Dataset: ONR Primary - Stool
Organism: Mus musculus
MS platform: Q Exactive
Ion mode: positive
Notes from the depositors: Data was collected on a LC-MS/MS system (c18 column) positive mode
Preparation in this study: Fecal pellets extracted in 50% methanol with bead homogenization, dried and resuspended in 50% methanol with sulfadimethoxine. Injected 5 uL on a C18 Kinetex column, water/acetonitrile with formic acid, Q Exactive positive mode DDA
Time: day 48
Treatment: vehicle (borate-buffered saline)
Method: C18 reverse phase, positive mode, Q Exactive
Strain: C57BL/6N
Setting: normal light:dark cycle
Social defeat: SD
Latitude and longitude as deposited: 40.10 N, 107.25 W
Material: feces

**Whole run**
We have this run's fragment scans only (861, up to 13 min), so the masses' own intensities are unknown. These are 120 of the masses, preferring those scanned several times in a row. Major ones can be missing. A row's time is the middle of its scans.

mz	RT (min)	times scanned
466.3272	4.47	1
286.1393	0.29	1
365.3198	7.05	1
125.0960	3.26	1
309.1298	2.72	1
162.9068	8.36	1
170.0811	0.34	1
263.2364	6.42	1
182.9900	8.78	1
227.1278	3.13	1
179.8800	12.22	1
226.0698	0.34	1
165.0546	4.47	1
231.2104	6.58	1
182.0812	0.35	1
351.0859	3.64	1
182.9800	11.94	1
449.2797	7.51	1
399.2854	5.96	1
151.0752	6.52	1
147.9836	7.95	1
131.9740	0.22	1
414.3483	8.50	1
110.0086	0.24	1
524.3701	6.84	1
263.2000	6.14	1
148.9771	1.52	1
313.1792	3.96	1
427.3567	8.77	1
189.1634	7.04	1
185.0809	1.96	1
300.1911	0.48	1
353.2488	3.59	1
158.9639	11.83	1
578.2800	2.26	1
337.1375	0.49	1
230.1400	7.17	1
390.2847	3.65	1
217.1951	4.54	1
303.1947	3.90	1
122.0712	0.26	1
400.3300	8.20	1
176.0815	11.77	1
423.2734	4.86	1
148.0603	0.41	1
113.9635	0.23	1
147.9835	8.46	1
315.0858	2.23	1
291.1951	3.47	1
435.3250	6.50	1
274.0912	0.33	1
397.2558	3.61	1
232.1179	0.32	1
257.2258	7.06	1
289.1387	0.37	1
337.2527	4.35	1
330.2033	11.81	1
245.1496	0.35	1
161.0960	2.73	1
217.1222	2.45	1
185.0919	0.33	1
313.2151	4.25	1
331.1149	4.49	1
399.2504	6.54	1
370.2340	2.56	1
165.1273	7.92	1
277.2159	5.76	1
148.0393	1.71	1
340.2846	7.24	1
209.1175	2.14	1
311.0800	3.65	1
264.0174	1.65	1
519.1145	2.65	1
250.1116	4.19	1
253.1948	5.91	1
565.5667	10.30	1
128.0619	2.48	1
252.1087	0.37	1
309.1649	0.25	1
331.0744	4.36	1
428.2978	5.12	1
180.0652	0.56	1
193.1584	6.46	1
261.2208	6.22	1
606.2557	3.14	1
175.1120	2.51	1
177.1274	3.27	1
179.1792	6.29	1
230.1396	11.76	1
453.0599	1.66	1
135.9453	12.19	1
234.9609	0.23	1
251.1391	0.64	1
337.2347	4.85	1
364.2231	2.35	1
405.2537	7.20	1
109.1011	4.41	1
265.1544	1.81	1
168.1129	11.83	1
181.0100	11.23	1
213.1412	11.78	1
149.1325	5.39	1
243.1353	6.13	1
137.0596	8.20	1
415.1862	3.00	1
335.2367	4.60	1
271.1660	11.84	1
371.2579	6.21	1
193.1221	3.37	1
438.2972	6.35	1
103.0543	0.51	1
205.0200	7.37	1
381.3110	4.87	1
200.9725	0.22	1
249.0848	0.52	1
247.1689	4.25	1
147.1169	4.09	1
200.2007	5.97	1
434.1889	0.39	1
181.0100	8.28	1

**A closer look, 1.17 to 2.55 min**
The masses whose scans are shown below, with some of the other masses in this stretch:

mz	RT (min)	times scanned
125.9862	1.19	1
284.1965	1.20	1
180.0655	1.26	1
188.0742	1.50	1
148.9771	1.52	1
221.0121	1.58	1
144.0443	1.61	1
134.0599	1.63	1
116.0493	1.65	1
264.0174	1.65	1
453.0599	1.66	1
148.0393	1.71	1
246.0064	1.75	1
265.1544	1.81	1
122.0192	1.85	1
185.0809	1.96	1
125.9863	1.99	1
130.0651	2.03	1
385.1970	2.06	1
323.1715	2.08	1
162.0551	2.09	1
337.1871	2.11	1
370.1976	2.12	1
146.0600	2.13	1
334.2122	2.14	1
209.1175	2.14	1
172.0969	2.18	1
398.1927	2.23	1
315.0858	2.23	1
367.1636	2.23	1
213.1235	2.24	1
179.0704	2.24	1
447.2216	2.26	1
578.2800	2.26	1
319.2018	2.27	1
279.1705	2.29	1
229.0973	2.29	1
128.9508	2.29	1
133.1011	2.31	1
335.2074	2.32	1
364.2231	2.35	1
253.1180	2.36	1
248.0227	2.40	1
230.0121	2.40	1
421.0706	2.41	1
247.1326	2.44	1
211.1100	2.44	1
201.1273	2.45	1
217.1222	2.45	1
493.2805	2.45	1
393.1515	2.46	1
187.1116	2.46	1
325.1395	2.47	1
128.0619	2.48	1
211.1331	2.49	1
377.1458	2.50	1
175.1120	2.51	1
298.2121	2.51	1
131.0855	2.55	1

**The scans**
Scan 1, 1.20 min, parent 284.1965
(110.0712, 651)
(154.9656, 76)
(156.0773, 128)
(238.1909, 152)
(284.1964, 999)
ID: Ion C14H26N3O3+, likely [M+H]+ of C14H25N3O3; structure open.
Peaks: 110.0712 C5H8N3+; 156.0773 C6H10N3O2+; 238.1909 C13H24N3O+ (loss of CH2O2); 284.1964 C14H26N3O3+ (precursor)

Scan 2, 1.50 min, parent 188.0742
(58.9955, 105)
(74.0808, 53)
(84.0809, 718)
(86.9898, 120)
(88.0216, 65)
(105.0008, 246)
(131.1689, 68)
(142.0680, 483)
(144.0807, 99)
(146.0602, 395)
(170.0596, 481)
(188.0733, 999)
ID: The ion is C8H14NO2S+.
Peaks: 58.9955 C2H3S+; 84.0809 C5H10N+; 86.9898 C3H3OS+; 88.0216 C3H6NS+; 105.0008 C3H5O2S+ (loss of C5H9N); 142.0680 C7H12NS+ (loss of CH2O2); 188.0733 C8H14NO2S+ (precursor)
Ranked candidates for C8H13NO2S [M+H]+: CC(C)CC1=NC(C(=O)O)CS1 (17%); CCCCC1=NC(C(=O)O)CS1 (in silico) (16%); 2-butan-2-yl-4,5-dihydro-1,3-thiazole-4-carboxylic acid, CCC(C)C1=NC(C(=O)O)CS1 (10%); 2-tert-butyl-4,5-dihydro-1,3-thiazole-4-carboxylic acid, CC(C)(C)C1=NC(C(=O)O)CS1 (4%); none of these (53%)

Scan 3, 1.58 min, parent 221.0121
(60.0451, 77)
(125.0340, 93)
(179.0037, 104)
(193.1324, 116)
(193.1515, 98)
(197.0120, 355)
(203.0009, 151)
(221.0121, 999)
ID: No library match. No formula scored well. Precursor loses H2O to 203.0009.

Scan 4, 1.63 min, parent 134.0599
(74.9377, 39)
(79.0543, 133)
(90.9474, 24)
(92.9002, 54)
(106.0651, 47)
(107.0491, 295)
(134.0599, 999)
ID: The ion is C8H8NO+.
Peaks: 79.0543 C6H7+ (loss of C2HNO); 106.0651 C7H8N+ (loss of CO); 107.0491 C7H7O+ (loss of HCN); 134.0599 C8H8NO+ (precursor)

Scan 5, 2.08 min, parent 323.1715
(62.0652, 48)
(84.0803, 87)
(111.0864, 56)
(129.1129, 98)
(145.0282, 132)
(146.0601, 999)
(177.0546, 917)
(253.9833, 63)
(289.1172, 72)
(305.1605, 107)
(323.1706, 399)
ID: Ion C15H23N4O4+, likely [M+H]+ of C15H22N4O4; structure open. Class: Cinnamic acids and derivatives. This scan alone may not settle the call.
Peaks: 84.0803 C5H10N+; 129.1129 C5H13N4+; 145.0282 C9H5O2+; 146.0601 C9H8NO+; 177.0546 C10H9O3+; 305.1605 C15H21N4O3+ (loss of H2O); 323.1706 C15H23N4O4+ (precursor)

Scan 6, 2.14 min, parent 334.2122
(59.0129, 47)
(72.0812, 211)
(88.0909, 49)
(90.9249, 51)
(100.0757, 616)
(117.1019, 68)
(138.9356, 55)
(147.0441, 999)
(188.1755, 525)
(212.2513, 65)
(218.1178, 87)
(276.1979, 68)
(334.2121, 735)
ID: Ion C18H28N3O3+, likely [M+H]+ of C18H27N3O3; structure open.
Peaks: 59.0129 C2H3O2+; 72.0812 C4H10N+; 100.0757 C5H10NO+; 117.1019 C5H13N2O+; 147.0441 C9H7O2+; 188.1755 C9H22N3O+; 218.1178 C13H16NO2+; 334.2121 C18H28N3O3+ (precursor)
Ranked candidates for C18H27N3O3 [M+H]+: CC(=O)NCCCNCCCCNC(=O)C=Cc1ccc(O)cc1 (in silico) (19%); none of these (81%)

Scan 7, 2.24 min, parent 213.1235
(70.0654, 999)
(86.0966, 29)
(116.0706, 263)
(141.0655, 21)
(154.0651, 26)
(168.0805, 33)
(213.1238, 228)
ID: [M+H]+ of C10H16N2O3; a weak lead is Pro-Pro, O=C(O)C1CCCN1C(=O)C1CCCN1 or something close to it.
Peaks: 70.0654 C4H8N+; 116.0706 C5H10NO2+ (loss of C5H7NO); 213.1238 C10H17N2O3+ (precursor)

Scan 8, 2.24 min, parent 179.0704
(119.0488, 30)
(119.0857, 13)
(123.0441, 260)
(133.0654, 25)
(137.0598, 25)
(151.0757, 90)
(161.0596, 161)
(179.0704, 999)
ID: Ion C10H11O3+, likely [M+H]+ of C10H10O3; structure open.
Peaks: 119.0488 C8H7O+ (loss of C2H4O2); 123.0441 C7H7O2+ (loss of C3H4O); 133.0654 C9H9O+ (loss of CH2O2); 137.0598 C8H9O2+ (loss of C2H2O); 151.0757 C9H11O2+ (loss of CO); 161.0596 C10H9O2+ (loss of H2O); 179.0704 C10H11O3+ (precursor)
Ranked candidates for C10H10O3 [M+H]+: 5,6-dihydroxy-2-methyl-2,3-dihydroinden-1-one, CC1Cc2cc(O)c(O)cc2C1=O (18%); 3-(3,4-dihydroxyphenyl)-2-methylprop-2-enal, CC(C=O)=Cc1ccc(O)c(O)c1 (4%); 6,7-dihydroxy-3,4-dihydro-2H-naphthalen-1-one, O=C1CCCc2cc(O)c(O)cc21 (3%); none of these (75%)

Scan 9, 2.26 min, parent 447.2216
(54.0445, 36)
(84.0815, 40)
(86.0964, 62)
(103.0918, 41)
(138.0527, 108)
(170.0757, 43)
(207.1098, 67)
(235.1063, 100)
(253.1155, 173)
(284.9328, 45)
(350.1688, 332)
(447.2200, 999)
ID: Comes out with scan 7, and the two masses fit one molecule, C10H16N2O3, as [M+H]+ there and [2M+Na]+ here. The ion is then C20H32N4NaO6+.
Peaks: 84.0815 C5H10N+; 86.0964 C5H12N+; 138.0527 C5H9NNaO2+; 207.1098 C9H16N2NaO2+; 235.1063 C10H16N2NaO3+; 350.1688 C15H25N3NaO5+ (loss of C5H7NO); 447.2200 C20H32N4NaO6+ (precursor)

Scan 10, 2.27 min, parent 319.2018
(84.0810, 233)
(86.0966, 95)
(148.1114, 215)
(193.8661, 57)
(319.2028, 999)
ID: Ion formula probably C18H27N2O3+.
Peaks: 84.0810 C5H10N+; 86.0966 C5H12N+; 148.1114 C10H14N+; 319.2028 C18H27N2O3+ (precursor)
Ranked candidates for C18H26N2O3 [M+H]+: COCC(=O)NC(C(=O)N1CCc2ccccc2CC1)C(C)C (11%); none of these (89%)

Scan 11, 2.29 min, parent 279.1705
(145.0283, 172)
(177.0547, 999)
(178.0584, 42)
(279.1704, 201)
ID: Tentatively Feruloylcadaverine, COc1cc(C=CC(=O)NCCCCCN)ccc1O (C15H22N2O3, [M+H]+).
Peaks: 145.0283 C9H5O2+; 177.0547 C10H9O3+; 279.1704 C15H23N2O3+ (precursor)
Ranked candidates for C15H22N2O3 [M+H]+: Feruloylcadaverine, COc1cc(C=CC(=O)NCCCCCN)ccc1O (68%); none of these (32%)

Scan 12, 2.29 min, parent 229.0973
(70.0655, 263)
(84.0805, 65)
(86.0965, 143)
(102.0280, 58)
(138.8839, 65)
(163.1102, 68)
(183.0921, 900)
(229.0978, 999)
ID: Ion formula probably C13H13N2O2+.
Peaks: 70.0655 C4H8N+; 183.0921 C12H11N2+ (loss of CH2O2); 229.0978 C13H13N2O2+ (precursor)
Ranked candidates for C13H12N2O2 [M+H]+: CC1=NC(C(=O)O)Cc2c1[nH]c1ccccc21 (32%); none of these (68%)

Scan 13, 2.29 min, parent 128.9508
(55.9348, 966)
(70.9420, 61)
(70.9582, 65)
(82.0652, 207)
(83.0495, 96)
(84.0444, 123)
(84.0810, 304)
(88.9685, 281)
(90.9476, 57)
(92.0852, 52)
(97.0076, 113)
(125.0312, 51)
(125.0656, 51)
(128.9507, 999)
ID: Likely inorganic or metal-containing ion.

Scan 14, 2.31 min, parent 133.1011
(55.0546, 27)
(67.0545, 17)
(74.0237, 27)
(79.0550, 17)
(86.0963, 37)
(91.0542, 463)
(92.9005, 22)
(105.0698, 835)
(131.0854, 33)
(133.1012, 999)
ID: The ion is C10H13+.
Peaks: 91.0542 C7H7+ (loss of C3H6); 105.0698 C8H9+ (loss of C2H4); 133.1012 C10H13+ (precursor)

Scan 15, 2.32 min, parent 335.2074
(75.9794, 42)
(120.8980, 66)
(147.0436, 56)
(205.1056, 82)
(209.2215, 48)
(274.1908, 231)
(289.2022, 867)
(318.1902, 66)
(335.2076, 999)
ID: Ion formula probably C17H27N4O3+.
Peaks: 147.0436 C9H7O2+; 274.1908 C16H24N3O+ (loss of CH3NO2); 289.2022 C16H25N4O+ (loss of CH2O2); 335.2076 C17H27N4O3+ (precursor)

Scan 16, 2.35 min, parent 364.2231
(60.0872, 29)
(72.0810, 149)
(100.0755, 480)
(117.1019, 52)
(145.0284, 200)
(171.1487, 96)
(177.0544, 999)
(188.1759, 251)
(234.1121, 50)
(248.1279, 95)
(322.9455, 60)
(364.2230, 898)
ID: Ion C19H30N3O4+, likely [M+H]+ of C19H29N3O4; structure open.
Peaks: 72.0810 C4H10N+; 100.0755 C5H10NO+; 117.1019 C5H13N2O+; 145.0284 C9H5O2+; 171.1487 C9H19N2O+; 177.0544 C10H9O3+; 188.1759 C9H22N3O+; 234.1121 C13H16NO3+; 248.1279 C14H18NO3+; 364.2230 C19H30N3O4+ (precursor)
Ranked candidates for C19H29N3O4 [M+H]+: COc1cc(C=CC(=O)NCCCCNCCCNC(C)=O)ccc1O (in silico) (17%); none of these (83%)

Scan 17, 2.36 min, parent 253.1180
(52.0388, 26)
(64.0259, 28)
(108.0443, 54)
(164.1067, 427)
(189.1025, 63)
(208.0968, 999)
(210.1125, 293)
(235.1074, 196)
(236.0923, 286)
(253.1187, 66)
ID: Ion C12H17N2O4+, likely [M+H]+ of C12H16N2O4; structure open.
Peaks: 108.0443 C6H6NO+; 164.1067 C10H14NO+ (loss of C2H3NO3); 189.1025 C11H13N2O+ (loss of CH2O2 + H2O); 208.0968 C11H14NO3+ (loss of CH3NO); 210.1125 C11H16NO3+ (loss of HNCO); 235.1074 C12H15N2O3+ (loss of H2O); 236.0923 C12H14NO4+ (loss of NH3); 253.1187 C12H17N2O4+ (precursor)

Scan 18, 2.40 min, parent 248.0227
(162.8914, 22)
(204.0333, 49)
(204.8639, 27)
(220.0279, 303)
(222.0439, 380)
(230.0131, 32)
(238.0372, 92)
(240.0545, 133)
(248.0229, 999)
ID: Reads as calcium adduct ion (CaC10H10NO4+).

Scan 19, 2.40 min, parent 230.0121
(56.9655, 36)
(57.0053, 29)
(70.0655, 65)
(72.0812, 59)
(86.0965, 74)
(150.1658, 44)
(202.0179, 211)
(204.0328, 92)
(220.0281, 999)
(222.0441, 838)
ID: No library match. No formula scored well. Precursor loses CO to 202.0179.

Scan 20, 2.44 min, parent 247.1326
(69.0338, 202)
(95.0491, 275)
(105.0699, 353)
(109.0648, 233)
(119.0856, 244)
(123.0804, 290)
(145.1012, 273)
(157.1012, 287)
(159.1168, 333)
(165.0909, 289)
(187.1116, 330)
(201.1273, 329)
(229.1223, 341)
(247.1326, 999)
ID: The ion is C15H19O3+.
Peaks: 69.0338 C4H5O+; 95.0491 C6H7O+; 105.0699 C8H9+; 109.0648 C7H9O+; 119.0856 C9H11+; 123.0804 C8H11O+; 145.1012 C11H13+; 157.1012 C12H13+ (loss of C3H6O3); 159.1168 C12H15+ (loss of C3H4O3); 165.0909 C10H13O2+ (loss of C5H6O); 187.1116 C13H15O+ (loss of C2H4O2); 201.1273 C14H17O+ (loss of CH2O2); 229.1223 C15H17O2+ (loss of H2O); 247.1326 C15H19O3+ (precursor)

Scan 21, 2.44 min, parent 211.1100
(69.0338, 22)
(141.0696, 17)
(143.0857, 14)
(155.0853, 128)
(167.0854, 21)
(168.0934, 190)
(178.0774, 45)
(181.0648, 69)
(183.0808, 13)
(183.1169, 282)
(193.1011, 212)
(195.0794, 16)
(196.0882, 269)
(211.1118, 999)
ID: Ion C15H15O+, likely [M+H]+ of C15H14O; structure open.
Peaks: 69.0338 C4H5O+; 141.0696 C11H9+ (loss of C4H6O); 143.0857 C11H11+ (loss of C4H4O); 155.0853 C12H11+ (loss of C3H4O); 167.0854 C13H11+ (loss of C2H4O); 168.0934 C13H12+•; 178.0774 C14H10+•; 181.0648 C13H9O+ (loss of C2H6); 183.0808 C13H11O+ (loss of C2H4); 183.1169 C14H15+ (loss of CO); 193.1011 C15H13+ (loss of H2O); 196.0882 C14H12O+•; 211.1118 C15H15O+ (precursor)

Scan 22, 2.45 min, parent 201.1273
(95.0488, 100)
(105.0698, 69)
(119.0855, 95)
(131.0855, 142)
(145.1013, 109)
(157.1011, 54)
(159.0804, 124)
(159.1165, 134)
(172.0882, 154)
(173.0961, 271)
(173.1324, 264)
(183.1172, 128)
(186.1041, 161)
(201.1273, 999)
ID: The ion is C14H17O+.
Peaks: 95.0488 C6H7O+; 105.0698 C8H9+ (loss of C6H8O); 119.0855 C9H11+ (loss of C5H6O); 131.0855 C10H11+ (loss of C4H6O); 145.1013 C11H13+ (loss of C3H4O); 157.1011 C12H13+ (loss of C2H4O); 159.0804 C11H11O+ (loss of C3H6); 159.1165 C12H15+ (loss of C2H2O); 172.0882 C12H12O+•; 173.0961 C12H13O+ (loss of C2H4); 173.1324 C13H17+ (loss of CO); 183.1172 C14H15+ (loss of H2O); 186.1041 C13H14O+•; 201.1273 C14H17O+ (precursor)

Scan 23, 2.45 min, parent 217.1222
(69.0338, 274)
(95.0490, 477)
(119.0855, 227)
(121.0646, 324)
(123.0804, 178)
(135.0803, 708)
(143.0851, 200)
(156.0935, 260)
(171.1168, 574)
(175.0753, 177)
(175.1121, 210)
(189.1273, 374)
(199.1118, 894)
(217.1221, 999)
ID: The ion is C14H17O2+.
Peaks: 69.0338 C4H5O+; 95.0490 C6H7O+; 119.0855 C9H11+ (loss of C5H6O2); 121.0646 C8H9O+ (loss of C6H8O); 123.0804 C8H11O+ (loss of C6H6O); 135.0803 C9H11O+ (loss of C5H6O); 143.0851 C11H11+ (loss of C3H6O2); 156.0935 C12H12+•; 171.1168 C13H15+ (loss of CH2O2); 175.0753 C11H11O2+ (loss of C3H6); 175.1121 C12H15O+ (loss of C2H2O); 189.1273 C13H17O+ (loss of CO); 199.1118 C14H15O+ (loss of H2O); 217.1221 C14H17O2+ (precursor)

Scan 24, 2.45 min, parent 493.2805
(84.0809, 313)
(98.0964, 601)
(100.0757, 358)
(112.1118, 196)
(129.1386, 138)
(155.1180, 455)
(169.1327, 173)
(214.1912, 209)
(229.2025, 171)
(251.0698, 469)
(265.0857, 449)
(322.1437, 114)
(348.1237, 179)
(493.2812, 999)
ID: Ion C28H37N4O4+, likely [M+H]+ of C28H36N4O4; structure open.
Peaks: 84.0809 C5H10N+; 98.0964 C6H12N+; 100.0757 C5H10NO+; 112.1118 C7H14N+; 129.1386 C7H17N2+; 155.1180 C8H15N2O+; 169.1327 C9H17N2O+; 214.1912 C11H24N3O+; 229.2025 C11H25N4O+; 251.0698 C16H11O3+; 265.0857 C17H13O3+; 322.1437 C20H20NO3+; 348.1237 C21H18NO4+; 493.2812 C28H37N4O4+ (precursor)
Ranked candidates for C28H36N4O4 [M+H]+: O=C1C2c3cc(ccc3OC2c2ccc(O)cc2)C2CC(O)=NCCCN1CCCCNCCCN2 (28%); O=C1CC2NCCCNCCCCN(CCCN1)C(=O)C=Cc1ccc(O)c(c1)Oc1ccc2cc1 (17%); O=C1CC2NCCCCNCCCN(CCCN1)C(=O)C1c3cc2ccc3OC1c1ccc(O)cc1 (5%); O=C1CC2NCCCNCCCCN(CCCN1)C(=O)C1c3c(cccc32)OC1c1ccc(O)cc1 (4%); none of these (46%)

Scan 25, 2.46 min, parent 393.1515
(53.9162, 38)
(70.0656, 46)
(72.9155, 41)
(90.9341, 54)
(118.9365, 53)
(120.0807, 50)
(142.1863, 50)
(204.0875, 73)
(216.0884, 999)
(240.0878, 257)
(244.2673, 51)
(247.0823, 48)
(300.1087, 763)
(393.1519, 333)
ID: Tentatively COC(=O)NC(C(=O)OC)C(O)Cc1c(C)nc2n(C)c3nc[nH]c3c(=O)n12 (C16H20N6O6, [M+H]+).
Peaks: 70.0656 C4H8N+; 120.0807 C8H10N+; 216.0884 C10H10N5O+; 240.0878 C12H10N5O+; 247.0823 C11H11N4O3+; 300.1087 C14H14N5O3+ (loss of C2H7NO3); 393.1519 C16H21N6O6+ (precursor)
Ranked candidates for C16H20N6O6 [M+H]+: COC(=O)NC(C(=O)OC)C(O)Cc1c(C)nc2n(C)c3nc[nH]c3c(=O)n12 (63%); COC(=O)NC(CC(O)c1c(C)nc2n(C)c3nc[nH]c3c(=O)n12)C(=O)OC (in silico) (3%); none of these (34%)

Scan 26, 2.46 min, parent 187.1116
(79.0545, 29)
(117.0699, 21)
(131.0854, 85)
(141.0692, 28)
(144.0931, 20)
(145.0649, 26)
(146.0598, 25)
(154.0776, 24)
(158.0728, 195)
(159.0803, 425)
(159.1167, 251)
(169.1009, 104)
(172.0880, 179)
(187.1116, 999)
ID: The ion is C13H15O+.
Peaks: 79.0545 C6H7+; 117.0699 C9H9+ (loss of C4H6O); 131.0854 C10H11+ (loss of C3H4O); 141.0692 C11H9+ (loss of C2H6O); 145.0649 C10H9O+ (loss of C3H6); 158.0728 C11H10O+•; 159.0803 C11H11O+ (loss of C2H4); 159.1167 C12H15+ (loss of CO); 169.1009 C13H13+ (loss of H2O); 172.0880 C12H12O+•; 187.1116 C13H15O+ (precursor)

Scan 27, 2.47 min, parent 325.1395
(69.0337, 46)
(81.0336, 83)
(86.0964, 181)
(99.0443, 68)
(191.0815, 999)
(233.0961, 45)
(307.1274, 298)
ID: Likely Quinoxalinedione + 2Methyl +, Cc1cc2[nH]c(=O)c(=O)n(CC(O)C(O)C(O)CO)c2cc1C (C15H20N2O6, [M+H]+).
Peaks: 69.0337 C4H5O+; 81.0336 C5H5O+; 86.0964 C5H12N+; 99.0443 C5H7O2+; 191.0815 C10H11N2O2+ (piece *n1c(=O)c(=O)[nH]c2cc(C)c(C)cc21)
Ranked candidates for C15H20N2O6 [M+H]+: Quinoxalinedione + 2Methyl +, Cc1cc2[nH]c(=O)c(=O)n(CC(O)C(O)C(O)CO)c2cc1C (83%); none of these (17%)

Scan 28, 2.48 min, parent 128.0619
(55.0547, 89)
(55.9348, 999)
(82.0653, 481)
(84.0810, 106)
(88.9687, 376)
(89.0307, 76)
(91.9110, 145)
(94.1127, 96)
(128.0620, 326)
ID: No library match. No formula scored well.

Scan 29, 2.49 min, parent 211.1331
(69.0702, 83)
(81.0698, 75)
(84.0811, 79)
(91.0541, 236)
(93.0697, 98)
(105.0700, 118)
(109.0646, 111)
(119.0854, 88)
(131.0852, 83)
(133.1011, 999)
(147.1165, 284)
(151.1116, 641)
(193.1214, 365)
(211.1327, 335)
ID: Level 2: Jasmonic acid | C12H18O3 | [M+H]+ | CCC=CCC1C(=O)CCC1CC(=O)O.
Peaks: 69.0702 C5H9+ (piece *CC=CCC); 81.0698 C6H9+; 91.0541 C7H7+; 93.0697 C7H9+; 105.0700 C8H9+; 109.0646 C7H9O+; 119.0854 C9H11+ (loss of C3H8O3); 131.0852 C10H11+; 133.1011 C10H13+ (loss of C2H6O3); 147.1165 C11H15+ (loss of CH2O2 + H2O); 151.1116 C10H15O+ (piece *C1CCC(=O)C1CC=CCC); 211.1327 C12H19O3+ (precursor)

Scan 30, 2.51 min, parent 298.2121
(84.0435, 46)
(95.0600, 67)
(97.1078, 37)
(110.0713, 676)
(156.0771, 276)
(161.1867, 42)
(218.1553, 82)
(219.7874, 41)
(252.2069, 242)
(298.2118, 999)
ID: Ion C15H28N3O3+, likely [M+H]+ of C15H27N3O3; structure open.
Peaks: 84.0435 C4H6NO+; 95.0600 C5H7N2+; 110.0713 C5H8N3+; 156.0771 C6H10N3O2+; 252.2069 C14H26N3O+ (loss of CH2O2); 298.2118 C15H28N3O3+ (precursor)

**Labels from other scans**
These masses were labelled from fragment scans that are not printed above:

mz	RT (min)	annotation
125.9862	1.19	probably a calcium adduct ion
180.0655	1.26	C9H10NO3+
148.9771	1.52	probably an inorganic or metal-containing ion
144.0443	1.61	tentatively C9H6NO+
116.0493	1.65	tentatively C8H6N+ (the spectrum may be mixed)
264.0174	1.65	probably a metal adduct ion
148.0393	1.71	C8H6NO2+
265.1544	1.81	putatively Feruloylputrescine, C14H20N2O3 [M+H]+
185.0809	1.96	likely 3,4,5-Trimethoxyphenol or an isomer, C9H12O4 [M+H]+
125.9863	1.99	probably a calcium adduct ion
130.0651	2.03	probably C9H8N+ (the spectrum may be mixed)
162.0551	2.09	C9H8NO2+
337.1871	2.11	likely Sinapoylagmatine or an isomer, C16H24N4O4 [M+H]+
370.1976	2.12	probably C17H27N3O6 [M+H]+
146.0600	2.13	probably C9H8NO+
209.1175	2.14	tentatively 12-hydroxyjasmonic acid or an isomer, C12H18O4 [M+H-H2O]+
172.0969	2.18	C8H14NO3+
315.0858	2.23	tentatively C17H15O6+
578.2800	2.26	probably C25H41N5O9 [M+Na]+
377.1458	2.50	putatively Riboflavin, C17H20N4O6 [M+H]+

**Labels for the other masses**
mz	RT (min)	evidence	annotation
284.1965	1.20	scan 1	probably C14H25N3O3 [M+H]+
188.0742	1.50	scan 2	C8H14NO2S+
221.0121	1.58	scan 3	unassigned
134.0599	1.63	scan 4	C8H8NO+
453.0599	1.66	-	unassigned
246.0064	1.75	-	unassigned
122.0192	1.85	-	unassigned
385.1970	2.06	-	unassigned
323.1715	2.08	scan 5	probably C15H22N4O4 [M+H]+
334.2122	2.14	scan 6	probably C18H27N3O3 [M+H]+
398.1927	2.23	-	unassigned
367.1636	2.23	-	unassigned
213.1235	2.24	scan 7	tentatively Pro-Pro or an isomer, C10H16N2O3 [M+H]+
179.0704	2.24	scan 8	probably C10H10O3 [M+H]+
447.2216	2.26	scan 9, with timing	probably [2M+Na]+ of the molecule that gives 213.1235 (tentatively Pro-Pro or an isomer)
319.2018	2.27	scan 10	tentatively C18H27N2O3+
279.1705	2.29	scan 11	tentatively Feruloylcadaverine, C15H22N2O3 [M+H]+
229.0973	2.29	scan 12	tentatively C13H13N2O2+
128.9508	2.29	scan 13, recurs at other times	probably an inorganic or metal-containing ion (perhaps background, or a peak's tail)
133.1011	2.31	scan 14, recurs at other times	C10H13+ (perhaps background, or a peak's tail)
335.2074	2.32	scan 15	tentatively C17H27N4O3+
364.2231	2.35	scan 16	probably C19H29N3O4 [M+H]+
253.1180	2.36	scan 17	probably C12H16N2O4 [M+H]+
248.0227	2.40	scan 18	probably a calcium adduct ion
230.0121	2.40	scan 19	unassigned
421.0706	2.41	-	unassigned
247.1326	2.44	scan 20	C15H19O3+
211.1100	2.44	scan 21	probably C15H14O [M+H]+
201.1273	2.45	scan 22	C14H17O+
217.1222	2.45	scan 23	C14H17O2+
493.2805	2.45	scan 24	probably C28H36N4O4 [M+H]+
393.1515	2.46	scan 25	tentatively COC(=O)NC(C(=O)OC)C(O)Cc1c(C)nc2n(C)c3nc[nH]c3c(=O)n12, C16H20N6O6 [M+H]+
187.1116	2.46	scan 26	C13H15O+
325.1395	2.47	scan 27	likely Quinoxalinedione + 2Methyl +, C15H20N2O6 [M+H]+
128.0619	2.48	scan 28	unassigned
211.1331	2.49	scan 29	putatively Jasmonic acid, C12H18O3 [M+H]+
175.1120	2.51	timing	probably [M+H-2H2O]+ of the molecule that gives 211.1331 (putatively Jasmonic acid)
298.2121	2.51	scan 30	probably C15H27N3O3 [M+H]+
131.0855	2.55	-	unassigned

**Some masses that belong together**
- At 2.24 min, 2 masses probably come from one molecule, tentatively Pro-Pro or an isomer (C10H16N2O3): 213.1235 [M+H]+ and 447.2216 [2M+Na]+.
- At 2.49 min, 2 masses probably come from one molecule, putatively Jasmonic acid (C12H18O3): 211.1331 [M+H]+ and 175.1120 [M+H-2H2O]+.